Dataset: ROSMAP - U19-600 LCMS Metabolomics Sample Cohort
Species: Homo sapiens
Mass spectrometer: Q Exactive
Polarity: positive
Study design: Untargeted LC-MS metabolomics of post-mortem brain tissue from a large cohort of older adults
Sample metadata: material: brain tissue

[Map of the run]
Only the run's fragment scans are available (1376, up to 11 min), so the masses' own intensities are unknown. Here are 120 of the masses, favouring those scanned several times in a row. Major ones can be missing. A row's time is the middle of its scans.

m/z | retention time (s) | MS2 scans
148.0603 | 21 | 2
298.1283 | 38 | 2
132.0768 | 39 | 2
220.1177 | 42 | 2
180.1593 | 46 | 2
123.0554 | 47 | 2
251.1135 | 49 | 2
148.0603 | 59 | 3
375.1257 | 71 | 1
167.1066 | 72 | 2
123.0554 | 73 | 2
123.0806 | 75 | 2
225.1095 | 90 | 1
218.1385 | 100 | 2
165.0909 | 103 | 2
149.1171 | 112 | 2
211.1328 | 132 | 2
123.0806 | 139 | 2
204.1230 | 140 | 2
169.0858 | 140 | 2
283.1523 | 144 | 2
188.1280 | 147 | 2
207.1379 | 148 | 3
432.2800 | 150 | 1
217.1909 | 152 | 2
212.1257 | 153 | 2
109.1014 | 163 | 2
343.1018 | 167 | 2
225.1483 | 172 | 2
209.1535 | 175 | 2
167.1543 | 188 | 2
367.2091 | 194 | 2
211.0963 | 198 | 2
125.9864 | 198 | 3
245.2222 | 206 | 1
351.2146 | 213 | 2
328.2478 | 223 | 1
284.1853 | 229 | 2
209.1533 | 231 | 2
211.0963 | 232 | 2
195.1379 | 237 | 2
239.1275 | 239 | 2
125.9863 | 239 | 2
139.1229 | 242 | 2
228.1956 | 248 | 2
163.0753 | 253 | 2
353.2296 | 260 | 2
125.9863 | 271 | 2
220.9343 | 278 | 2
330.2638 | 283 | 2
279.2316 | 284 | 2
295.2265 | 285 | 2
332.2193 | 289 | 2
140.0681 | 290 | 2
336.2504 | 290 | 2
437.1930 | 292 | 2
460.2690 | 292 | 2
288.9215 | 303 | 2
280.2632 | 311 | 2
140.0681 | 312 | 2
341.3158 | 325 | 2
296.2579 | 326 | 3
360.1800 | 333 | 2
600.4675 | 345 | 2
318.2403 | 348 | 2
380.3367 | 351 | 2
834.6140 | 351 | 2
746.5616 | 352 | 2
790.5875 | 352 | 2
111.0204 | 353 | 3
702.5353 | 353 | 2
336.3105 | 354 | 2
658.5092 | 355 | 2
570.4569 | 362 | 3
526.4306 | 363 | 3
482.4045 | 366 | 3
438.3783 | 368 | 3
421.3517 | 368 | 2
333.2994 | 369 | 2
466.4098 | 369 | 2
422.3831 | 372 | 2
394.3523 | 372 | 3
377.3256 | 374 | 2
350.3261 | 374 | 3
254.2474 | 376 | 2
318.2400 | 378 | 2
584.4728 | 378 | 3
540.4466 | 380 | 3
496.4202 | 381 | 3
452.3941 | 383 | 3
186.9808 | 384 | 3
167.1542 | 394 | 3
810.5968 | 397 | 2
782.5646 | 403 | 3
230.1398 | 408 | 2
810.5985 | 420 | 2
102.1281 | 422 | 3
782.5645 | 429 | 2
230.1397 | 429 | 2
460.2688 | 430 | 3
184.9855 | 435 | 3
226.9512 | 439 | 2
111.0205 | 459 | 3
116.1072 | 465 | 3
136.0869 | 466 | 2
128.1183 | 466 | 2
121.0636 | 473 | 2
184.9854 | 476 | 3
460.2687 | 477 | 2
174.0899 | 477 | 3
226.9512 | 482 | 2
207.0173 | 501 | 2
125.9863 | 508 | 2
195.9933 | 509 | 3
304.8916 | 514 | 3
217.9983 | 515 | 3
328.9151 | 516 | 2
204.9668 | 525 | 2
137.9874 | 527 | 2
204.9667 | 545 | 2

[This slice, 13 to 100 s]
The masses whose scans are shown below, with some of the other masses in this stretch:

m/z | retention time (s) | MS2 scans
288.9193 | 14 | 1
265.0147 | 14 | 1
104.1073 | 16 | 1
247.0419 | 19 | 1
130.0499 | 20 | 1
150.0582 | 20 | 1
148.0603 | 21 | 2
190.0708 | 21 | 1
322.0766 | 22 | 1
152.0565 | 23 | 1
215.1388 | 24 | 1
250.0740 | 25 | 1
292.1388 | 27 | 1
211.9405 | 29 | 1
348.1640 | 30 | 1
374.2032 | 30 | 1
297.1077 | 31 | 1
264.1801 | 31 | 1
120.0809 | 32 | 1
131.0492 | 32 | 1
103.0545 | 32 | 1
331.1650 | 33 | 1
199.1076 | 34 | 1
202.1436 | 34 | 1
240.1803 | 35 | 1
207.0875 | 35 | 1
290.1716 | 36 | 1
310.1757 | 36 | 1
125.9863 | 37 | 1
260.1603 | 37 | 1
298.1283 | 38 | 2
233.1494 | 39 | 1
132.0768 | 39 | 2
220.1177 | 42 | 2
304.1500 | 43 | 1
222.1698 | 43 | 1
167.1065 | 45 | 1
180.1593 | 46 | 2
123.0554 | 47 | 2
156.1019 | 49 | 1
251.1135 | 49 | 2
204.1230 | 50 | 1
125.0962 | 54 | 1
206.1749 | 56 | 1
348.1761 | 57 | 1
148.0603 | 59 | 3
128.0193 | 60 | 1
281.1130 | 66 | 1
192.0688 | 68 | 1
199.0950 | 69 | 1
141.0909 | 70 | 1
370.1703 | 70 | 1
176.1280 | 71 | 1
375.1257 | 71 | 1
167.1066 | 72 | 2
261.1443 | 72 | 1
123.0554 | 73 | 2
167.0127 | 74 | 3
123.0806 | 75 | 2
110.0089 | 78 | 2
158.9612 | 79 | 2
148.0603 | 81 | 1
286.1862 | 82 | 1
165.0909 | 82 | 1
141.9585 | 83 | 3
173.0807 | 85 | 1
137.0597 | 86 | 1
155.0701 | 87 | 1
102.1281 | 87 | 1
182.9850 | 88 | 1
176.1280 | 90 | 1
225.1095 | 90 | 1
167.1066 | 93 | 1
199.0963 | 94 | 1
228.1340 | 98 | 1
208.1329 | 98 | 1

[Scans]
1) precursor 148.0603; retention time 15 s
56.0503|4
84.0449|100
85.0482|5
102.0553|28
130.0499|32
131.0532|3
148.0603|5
[M+H]+ of glutamic acid (C5H9NO4); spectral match. NC(CCC(=O)O)C(=O)O.
Peaks: 148.0603 C5H10NO4+ (precursor) | 130.0499 C5H8NO3+ | 102.0553 C4H8NO2+ | 84.0449 C4H6NO+ | 56.0503 C3H6N+

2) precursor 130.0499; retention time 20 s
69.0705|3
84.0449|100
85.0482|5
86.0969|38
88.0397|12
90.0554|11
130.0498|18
Elutes with scan 1, and the two masses fit one molecule, C5H9NO4, as [M+H]+ there and [M+H-H2O]+ here. So this ion is probably C5H8NO3+.
Peaks: 130.0498 C5H8NO3+ (precursor) | 88.0397 C3H6NO2+ | 84.0449 C4H6NO+

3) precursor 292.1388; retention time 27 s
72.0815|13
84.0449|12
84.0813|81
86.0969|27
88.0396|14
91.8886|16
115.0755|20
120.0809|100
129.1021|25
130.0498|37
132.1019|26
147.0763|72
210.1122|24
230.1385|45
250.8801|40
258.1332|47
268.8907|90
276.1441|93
Ion formula C12H22NO7+; adduct and structure open. (p = 0.92).
Peaks: 230.1385 C11H20NO4+ | 210.1122 C11H16NO3+ | 132.1019 C6H14NO2+ | 130.0498 C5H8NO3+ | 120.0809 C8H10N+ | 115.0755 C6H11O2+ | 88.0396 C3H6NO2+ | 86.0969 C5H12N+ | 84.0813 C5H10N+ | 84.0449 C4H6NO+ | 72.0815 C4H10N+

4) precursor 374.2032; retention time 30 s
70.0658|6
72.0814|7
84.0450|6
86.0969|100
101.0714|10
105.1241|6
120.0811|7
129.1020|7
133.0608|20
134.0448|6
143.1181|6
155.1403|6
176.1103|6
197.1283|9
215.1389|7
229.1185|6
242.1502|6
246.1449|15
Likely formula C15H27N5O6 ([M+H]+, ion C15H28N5O6+). (p = 0.94).
Peaks: 246.1449 C10H20N3O4+ | 242.1502 C11H20N3O3+ | 229.1185 C10H17N2O4+ | 215.1389 C10H19N2O3+ | 197.1283 C10H17N2O2+ | 143.1181 C7H15N2O+ | 134.0448 C4H8NO4+ | 133.0608 C4H9N2O3+ | 129.1020 C6H13N2O+ | 120.0811 C8H10N+ | 101.0714 C4H9N2O+ | 86.0969 C5H12N+ | 84.0450 C4H6NO+ | 72.0814 C4H10N+ | 70.0658 C4H8N+

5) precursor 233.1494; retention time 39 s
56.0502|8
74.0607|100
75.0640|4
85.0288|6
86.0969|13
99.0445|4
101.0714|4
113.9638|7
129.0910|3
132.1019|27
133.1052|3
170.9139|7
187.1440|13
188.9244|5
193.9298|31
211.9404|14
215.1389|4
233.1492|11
Likely formula C10H20N2O4 ([M+H]+, ion C10H21N2O4+). (p = 0.99). Likely class: Carboxylic acids and derivatives.
Peaks: 233.1492 C10H21N2O4+ (precursor) | 187.1440 C9H19N2O2+ | 132.1019 C6H14NO2+ | 99.0445 C5H7O2+ | 86.0969 C5H12N+ | 85.0288 C4H5O2+ | 74.0607 C3H8NO+ | 56.0502 C3H6N+
Ranked candidates for C10H20N2O4 [M+H]+: Threonylleucine, CC(C)CC(NC(=O)C(N)C(C)O)C(=O)O: 0.18 | Thr-Ile, CCC(C)C(NC(=O)C(N)C(C)O)C(=O)O: 0.05 | not listed: 0.77

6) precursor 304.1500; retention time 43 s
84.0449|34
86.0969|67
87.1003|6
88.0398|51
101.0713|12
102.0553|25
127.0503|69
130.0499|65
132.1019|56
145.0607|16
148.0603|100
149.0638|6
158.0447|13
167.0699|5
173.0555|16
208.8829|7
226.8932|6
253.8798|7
Likely formula C12H21N3O6 ([M+H]+, ion C12H22N3O6+). (p = 1.00).
Peaks: 173.0555 C6H9N2O4+ | 167.0699 C9H11O3+ | 158.0447 C6H8NO4+ | 148.0603 C5H10NO4+ | 145.0607 C5H9N2O3+ | 132.1019 C6H14NO2+ | 130.0499 C5H8NO3+ | 127.0503 C5H7N2O2+ | 102.0553 C4H8NO2+ | 101.0713 C4H9N2O+ | 88.0398 C3H6NO2+ | 86.0969 C5H12N+ | 84.0449 C4H6NO+
Ranked candidates for C12H21N3O6 [M+H]+: Gly-Asp-Ile, CCC(C)C(NC(=O)C(CC(=O)O)NC(=O)CN)C(=O)O: 0.12 | Gly-Asp-Leu, CC(C)CC(NC(=O)C(CC(=O)O)NC(=O)CN)C(=O)O: 0.07 | not listed: 0.81

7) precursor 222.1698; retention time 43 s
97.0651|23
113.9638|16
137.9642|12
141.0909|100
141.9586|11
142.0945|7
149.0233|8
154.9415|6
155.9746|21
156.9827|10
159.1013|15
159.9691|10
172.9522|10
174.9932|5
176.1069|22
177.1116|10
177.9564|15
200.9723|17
Likely formula C10H20O4 ([M+NH4]+, ion C10H24NO4+). (p = 0.98).
Peaks: 159.1013 C8H15O3+ | 141.0909 C8H13O2+ | 97.0651 C6H9O+

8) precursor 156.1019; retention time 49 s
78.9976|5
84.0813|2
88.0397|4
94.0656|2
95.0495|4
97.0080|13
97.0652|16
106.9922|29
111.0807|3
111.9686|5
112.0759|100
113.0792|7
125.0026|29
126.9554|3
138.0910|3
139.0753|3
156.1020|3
Ion formula C8H14NO2+; adduct and structure open. (p = 0.97).
Peaks: 156.1020 C8H14NO2+ (precursor) | 112.0759 C6H10NO+ | 97.0652 C6H9O+ | 88.0397 C3H6NO2+
Ranked candidates for C8H13NO2 [M+H]+: 2-(7-oxoazepan-2-yl)acetaldehyde, O=CCC1CCCCC(=O)N1: 0.07 | 2-[(2S,4S)-4-methyl-6-oxopiperidin-2-yl]acetaldehyde, CC1CC(=O)NC(CC=O)C1: 0.04 | not listed: 0.89

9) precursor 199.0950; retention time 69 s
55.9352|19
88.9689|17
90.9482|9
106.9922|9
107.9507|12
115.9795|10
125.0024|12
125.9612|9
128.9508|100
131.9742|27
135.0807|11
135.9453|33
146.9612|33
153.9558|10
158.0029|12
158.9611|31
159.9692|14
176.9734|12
By mass alone: 135.0807 C9H11O+. No formula scored well. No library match.

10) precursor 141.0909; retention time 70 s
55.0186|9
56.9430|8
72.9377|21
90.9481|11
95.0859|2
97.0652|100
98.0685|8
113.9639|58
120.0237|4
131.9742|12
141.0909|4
Ion formula C8H13O2+; adduct and structure open. Much of the strong signal is not assigned to this ion.

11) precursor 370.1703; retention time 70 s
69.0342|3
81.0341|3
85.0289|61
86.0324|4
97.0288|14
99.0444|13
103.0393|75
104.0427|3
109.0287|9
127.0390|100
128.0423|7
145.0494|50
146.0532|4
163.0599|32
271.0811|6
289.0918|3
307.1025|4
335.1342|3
Likely formula C14H24O10 ([M+NH4]+, ion C14H28NO10+). (p = 1.00). Likely class: Saccharolipids.
Peaks: 271.0811 C12H15O7+ | 163.0599 C6H11O5+ | 145.0494 C6H9O4+ | 127.0390 C6H7O3+ | 109.0287 C6H5O2+ | 103.0393 C4H7O3+ | 99.0444 C5H7O2+ | 97.0288 C5H5O2+ | 85.0289 C4H5O2+
Ranked candidates for C14H24O10 [M+NH4]+: CCOC1OC(COC(=O)CC(C)(O)CC(=O)O)C(O)C(O)C1O: 0.23 | CCOC1OC(CO)C(OC(=O)CC(C)(O)CC(=O)O)C(O)C1O: 0.07 | not listed: 0.70

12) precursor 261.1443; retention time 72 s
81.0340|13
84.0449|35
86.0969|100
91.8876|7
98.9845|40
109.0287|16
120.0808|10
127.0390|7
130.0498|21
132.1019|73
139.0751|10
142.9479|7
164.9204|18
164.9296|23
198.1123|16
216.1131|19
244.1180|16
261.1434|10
[M+H]+ of C11H20N2O5; a weak lead is gamma-Glutamylleucine, CC(C)CC(NC(=O)CCC(N)C(=O)O)C(=O)O or something close to it. (p = 0.57).
Peaks: 261.1434 C11H21N2O5+ (precursor) | 244.1180 C11H18NO5+ | 198.1123 C10H16NO3+ | 139.0751 C8H11O2+ | 132.1019 C6H14NO2+ | 130.0498 C5H8NO3+ | 127.0390 C6H7O3+ | 120.0808 C8H10N+ | 109.0287 C6H5O2+ | 86.0969 C5H12N+ | 84.0449 C4H6NO+ | 81.0340 C5H5O+

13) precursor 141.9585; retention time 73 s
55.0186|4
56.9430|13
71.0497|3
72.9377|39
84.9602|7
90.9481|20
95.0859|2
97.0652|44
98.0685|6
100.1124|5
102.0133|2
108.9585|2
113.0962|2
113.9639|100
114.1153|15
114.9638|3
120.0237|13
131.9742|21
Probably not a sample metabolite as such: iron adduct ion, FeC3H4NO2+. (p = 0.97)

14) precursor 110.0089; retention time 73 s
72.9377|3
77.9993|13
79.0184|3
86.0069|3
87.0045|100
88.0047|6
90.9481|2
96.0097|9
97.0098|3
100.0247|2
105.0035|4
Probably not a sample metabolite as such: magnesium adduct ion, MgC3H4NO2+. (p = 0.94)

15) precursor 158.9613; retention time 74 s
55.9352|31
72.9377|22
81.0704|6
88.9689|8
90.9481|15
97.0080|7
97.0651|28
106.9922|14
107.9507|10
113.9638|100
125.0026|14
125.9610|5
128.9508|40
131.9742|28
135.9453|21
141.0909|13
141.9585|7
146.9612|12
Likely inorganic or metal-containing ion. (p = 0.80)

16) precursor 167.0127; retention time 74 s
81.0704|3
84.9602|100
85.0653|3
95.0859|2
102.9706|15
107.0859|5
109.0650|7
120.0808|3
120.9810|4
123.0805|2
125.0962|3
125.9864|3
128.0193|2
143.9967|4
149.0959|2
Probably not a sample metabolite as such: calcium adduct ion, CaC5H7N2O2+. (p = 0.54)

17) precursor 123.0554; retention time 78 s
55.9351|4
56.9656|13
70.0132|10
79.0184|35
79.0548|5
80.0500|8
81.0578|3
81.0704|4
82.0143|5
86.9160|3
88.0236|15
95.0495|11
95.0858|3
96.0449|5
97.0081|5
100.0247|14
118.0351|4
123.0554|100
[M+H]+ of C6H6N2O, probably Nicotinamide, NC(=O)c1cccnc1.

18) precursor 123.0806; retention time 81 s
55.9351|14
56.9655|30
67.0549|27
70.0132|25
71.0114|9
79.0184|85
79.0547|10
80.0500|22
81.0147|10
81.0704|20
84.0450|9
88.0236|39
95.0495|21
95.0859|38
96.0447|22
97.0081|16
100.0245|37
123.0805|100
Likely formula C8H10O ([M+H]+, ion C8H11O+).

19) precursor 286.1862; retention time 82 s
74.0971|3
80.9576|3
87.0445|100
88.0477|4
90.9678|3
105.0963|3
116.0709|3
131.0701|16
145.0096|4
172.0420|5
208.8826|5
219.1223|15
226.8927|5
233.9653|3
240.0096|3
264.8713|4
Best ion formula, uncertain: C11H28NO7+. (p = 0.71).
Peaks: 219.1223 C10H19O5+ | 131.0701 C6H11O3+ | 87.0445 C4H7O2+
Ranked candidates for C11H24O7 [M+NH4]+: COC(O)COCCOCCOCCOCCO: 0.15 | not listed: 0.85

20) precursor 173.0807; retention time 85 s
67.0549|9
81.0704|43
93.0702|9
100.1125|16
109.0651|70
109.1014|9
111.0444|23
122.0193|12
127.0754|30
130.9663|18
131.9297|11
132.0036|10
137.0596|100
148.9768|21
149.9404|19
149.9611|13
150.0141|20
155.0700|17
Likely formula C8H12O4 ([M+H]+, ion C8H13O4+). (p = 0.81).
Peaks: 155.0700 C8H11O3+ | 137.0596 C8H9O2+ | 127.0754 C7H11O2+ | 111.0444 C6H7O2+ | 109.0651 C7H9O+ | 93.0702 C7H9+ | 81.0704 C6H9+ | 67.0549 C5H7+

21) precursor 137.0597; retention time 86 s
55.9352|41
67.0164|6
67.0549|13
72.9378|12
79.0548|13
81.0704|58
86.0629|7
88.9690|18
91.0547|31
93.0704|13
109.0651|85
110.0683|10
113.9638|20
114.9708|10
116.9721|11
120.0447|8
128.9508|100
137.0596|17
Ion formula C8H9O2+; adduct and structure open. A better scan would help confirm this. (p = 0.96).
Peaks: 137.0596 C8H9O2+ (precursor) | 109.0651 C7H9O+ | 93.0704 C7H9+ | 91.0547 C7H7+ | 81.0704 C6H9+ | 79.0548 C6H7+ | 67.0549 C5H7+
Ranked candidates for C8H8O2 [M+H]+: alpha-Methyl-2-furanacrolein, CC(C=O)=Cc1ccco1: 0.11 | cyclohexa-2,6-diene-1,2-dicarbaldehyde, O=CC1=CCCC=C1C=O: 0.03 | 3-(5-Methyl-2-furyl)prop-2-enal, Cc1ccc(C=CC=O)o1: 0.03 | not listed: 0.83

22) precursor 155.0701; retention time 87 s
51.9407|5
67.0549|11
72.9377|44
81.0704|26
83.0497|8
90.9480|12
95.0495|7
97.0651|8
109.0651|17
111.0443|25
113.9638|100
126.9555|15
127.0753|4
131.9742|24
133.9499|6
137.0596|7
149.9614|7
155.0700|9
Comes out with scan 20, and together they fit one molecule, C8H12O4, as [M+H]+ there and [M+H-H2O]+ here. That would make the ion C8H11O3+.

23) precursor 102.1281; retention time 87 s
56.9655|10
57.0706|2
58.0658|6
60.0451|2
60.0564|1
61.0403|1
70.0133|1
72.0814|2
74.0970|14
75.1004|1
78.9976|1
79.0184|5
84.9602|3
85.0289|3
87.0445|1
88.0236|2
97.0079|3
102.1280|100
Tentatively Triethylamine, CCN(CC)CC (C6H15N, [M+H]+).

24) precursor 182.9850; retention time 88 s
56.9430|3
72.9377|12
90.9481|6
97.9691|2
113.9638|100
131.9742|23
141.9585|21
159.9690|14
Likely inorganic or metal-containing ion. (p = 0.80)

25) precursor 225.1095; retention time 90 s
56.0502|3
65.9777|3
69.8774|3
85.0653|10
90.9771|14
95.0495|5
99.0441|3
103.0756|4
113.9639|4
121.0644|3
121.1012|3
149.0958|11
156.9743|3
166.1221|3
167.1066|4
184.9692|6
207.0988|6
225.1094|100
Likely formula C10H18O4 ([M+Na]+, ion C10H18NaO4+). A better scan would help confirm this. (p = 0.79).
Peaks: 225.1094 C10H18NaO4+ (precursor) | 207.0988 C10H16NaO3+ | 167.1066 C10H15O2+ | 149.0958 C10H13O+ | 121.1012 C9H13+ | 121.0644 C8H9O+ | 103.0756 C5H11O2+ | 99.0441 C5H7O2+ | 95.0495 C6H7O+ | 85.0653 C5H9O+

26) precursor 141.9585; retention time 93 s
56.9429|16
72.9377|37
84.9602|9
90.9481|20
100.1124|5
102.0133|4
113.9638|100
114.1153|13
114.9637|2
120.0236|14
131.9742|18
Likely inorganic or metal-containing ion. (p = 0.80)

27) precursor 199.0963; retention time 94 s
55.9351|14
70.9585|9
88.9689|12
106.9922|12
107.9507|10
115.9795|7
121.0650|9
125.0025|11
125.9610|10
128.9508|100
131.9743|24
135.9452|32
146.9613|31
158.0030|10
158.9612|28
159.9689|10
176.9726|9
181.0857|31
Ion formula C10H15O4+; adduct and structure open. A better scan would help confirm this. Much of the strong signal is not assigned to this ion.

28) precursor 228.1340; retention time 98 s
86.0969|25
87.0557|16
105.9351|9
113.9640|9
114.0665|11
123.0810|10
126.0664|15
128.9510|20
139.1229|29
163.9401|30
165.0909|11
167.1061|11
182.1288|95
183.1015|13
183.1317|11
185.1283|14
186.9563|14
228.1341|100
Likely formula C10H17N3O3 ([M+H]+, ion C10H18N3O3+). (p = 0.88).
Peaks: 228.1341 C10H18N3O3+ (precursor) | 185.1283 C9H17N2O2+ | 182.1288 C9H16N3O+ | 139.1229 C8H15N2+ | 126.0664 C5H8N3O+ | 123.0810 C8H11O+ | 114.0665 C4H8N3O+ | 87.0557 C3H7N2O+ | 86.0969 C5H12N+

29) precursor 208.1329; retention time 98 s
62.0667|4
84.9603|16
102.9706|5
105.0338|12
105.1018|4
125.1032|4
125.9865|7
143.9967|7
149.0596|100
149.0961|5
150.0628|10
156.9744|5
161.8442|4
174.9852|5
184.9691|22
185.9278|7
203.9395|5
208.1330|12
Ion formula C12H18NO2+; adduct and structure open. A better scan would help confirm this. (p = 0.98).
Peaks: 208.1330 C12H18NO2+ (precursor) | 149.0961 C10H13O+ | 149.0596 C9H9O2+ | 105.0338 C7H5O+
Ranked candidates for C12H17NO2 [M]+: Phenylalanine betaine, C[N+](C)(C)C(Cc1ccccc1)C(=O)[O-]: 0.11 | not listed: 0.89

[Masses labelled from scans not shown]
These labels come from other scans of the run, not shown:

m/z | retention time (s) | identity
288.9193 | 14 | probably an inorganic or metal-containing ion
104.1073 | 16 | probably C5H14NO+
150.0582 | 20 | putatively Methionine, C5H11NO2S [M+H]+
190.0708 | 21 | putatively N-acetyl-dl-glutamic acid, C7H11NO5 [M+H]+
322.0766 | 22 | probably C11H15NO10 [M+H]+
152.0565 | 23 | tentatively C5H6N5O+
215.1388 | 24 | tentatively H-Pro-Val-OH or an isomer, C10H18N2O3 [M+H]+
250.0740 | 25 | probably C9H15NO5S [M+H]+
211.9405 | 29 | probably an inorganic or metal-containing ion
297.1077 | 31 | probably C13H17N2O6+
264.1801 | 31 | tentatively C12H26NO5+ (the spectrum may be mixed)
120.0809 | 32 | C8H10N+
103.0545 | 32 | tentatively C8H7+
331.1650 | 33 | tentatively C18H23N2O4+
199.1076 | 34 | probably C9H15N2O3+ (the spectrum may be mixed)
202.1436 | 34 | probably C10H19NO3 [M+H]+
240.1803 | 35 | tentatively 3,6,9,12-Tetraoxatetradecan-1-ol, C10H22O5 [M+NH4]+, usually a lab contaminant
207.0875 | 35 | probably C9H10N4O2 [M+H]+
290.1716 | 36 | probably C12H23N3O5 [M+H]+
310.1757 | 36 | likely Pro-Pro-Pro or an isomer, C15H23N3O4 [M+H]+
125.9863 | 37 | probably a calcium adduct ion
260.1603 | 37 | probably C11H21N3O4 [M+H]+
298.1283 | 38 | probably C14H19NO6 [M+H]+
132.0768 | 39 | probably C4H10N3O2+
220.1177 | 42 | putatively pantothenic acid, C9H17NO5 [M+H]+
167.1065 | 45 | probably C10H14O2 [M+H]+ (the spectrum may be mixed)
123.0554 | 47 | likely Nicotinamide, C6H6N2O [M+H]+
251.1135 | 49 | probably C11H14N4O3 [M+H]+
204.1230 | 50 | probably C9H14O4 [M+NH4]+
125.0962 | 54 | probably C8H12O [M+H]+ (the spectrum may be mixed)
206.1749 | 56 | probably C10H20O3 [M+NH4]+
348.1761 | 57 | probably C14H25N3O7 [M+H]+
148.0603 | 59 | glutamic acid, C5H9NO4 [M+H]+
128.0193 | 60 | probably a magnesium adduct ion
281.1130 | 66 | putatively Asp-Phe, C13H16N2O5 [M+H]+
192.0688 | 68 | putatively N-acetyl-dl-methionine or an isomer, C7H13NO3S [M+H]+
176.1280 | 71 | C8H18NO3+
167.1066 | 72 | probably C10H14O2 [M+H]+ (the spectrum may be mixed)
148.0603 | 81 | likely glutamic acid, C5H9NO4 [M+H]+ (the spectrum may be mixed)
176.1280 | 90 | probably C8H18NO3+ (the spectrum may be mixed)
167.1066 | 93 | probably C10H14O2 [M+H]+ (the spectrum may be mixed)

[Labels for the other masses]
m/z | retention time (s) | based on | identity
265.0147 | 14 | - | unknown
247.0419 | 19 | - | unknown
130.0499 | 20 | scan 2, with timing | probably [M+H-H2O]+ of the molecule that gives 148.0603 (putatively glutamic acid)
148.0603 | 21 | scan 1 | putatively glutamic acid, C5H9NO4 [M+H]+
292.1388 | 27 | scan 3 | C12H22NO7+
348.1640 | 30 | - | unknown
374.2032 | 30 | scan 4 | probably C15H27N5O6 [M+H]+
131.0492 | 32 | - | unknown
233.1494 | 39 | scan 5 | probably C10H20N2O4 [M+H]+
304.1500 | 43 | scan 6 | probably C12H21N3O6 [M+H]+
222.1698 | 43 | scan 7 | probably C10H20O4 [M+NH4]+
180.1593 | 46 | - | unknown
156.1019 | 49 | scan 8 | C8H14NO2+
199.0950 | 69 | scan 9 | unknown
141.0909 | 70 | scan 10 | probably C8H13O2+ (the spectrum may be mixed)
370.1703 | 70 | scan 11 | probably C14H24O10 [M+NH4]+
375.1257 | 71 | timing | probably [M+Na]+ of the molecule that gives 370.1703 (C14H24O10)
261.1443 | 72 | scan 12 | tentatively gamma-Glutamylleucine or an isomer, C11H20N2O5 [M+H]+
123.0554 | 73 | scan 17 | likely Nicotinamide, C6H6N2O [M+H]+
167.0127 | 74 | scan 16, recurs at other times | probably a calcium adduct ion (perhaps background, or a peak's tail)
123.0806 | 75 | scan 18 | probably C8H10O [M+H]+
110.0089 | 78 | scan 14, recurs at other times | probably a magnesium adduct ion (perhaps background, or a peak's tail)
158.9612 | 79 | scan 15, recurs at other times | probably an inorganic or metal-containing ion (perhaps background, or a peak's tail)
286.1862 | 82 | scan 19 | tentatively C11H28NO7+
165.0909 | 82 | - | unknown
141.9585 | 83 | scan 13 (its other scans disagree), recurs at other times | probably an iron adduct ion (perhaps background, or a peak's tail)
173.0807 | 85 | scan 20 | probably C8H12O4 [M+H]+
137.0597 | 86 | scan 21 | probably C8H9O2+
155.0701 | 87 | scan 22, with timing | probably [M+H-H2O]+ of the molecule that gives 173.0807 (C8H12O4)
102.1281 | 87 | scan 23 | tentatively Triethylamine, C6H15N [M+H]+, usually a lab contaminant
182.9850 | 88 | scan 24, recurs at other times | probably an inorganic or metal-containing ion (perhaps background, or a peak's tail)
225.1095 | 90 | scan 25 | probably C10H18O4 [M+Na]+
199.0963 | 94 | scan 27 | probably C10H15O4+ (the spectrum may be mixed)
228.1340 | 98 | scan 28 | probably C10H17N3O3 [M+H]+
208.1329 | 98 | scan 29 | probably C12H18NO2+

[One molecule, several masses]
- At 21 s, 2 masses probably come from one molecule, putatively glutamic acid (C5H9NO4): 148.0603 [M+H]+ and 130.0499 [M+H-H2O]+.
- At 70 s, 2 masses probably come from one molecule, C14H24O10: 370.1703 [M+NH4]+ and 375.1257 [M+Na]+.
- At 85 s, 2 masses probably come from one molecule, C8H12O4: 173.0807 [M+H]+ and 155.0701 [M+H-H2O]+.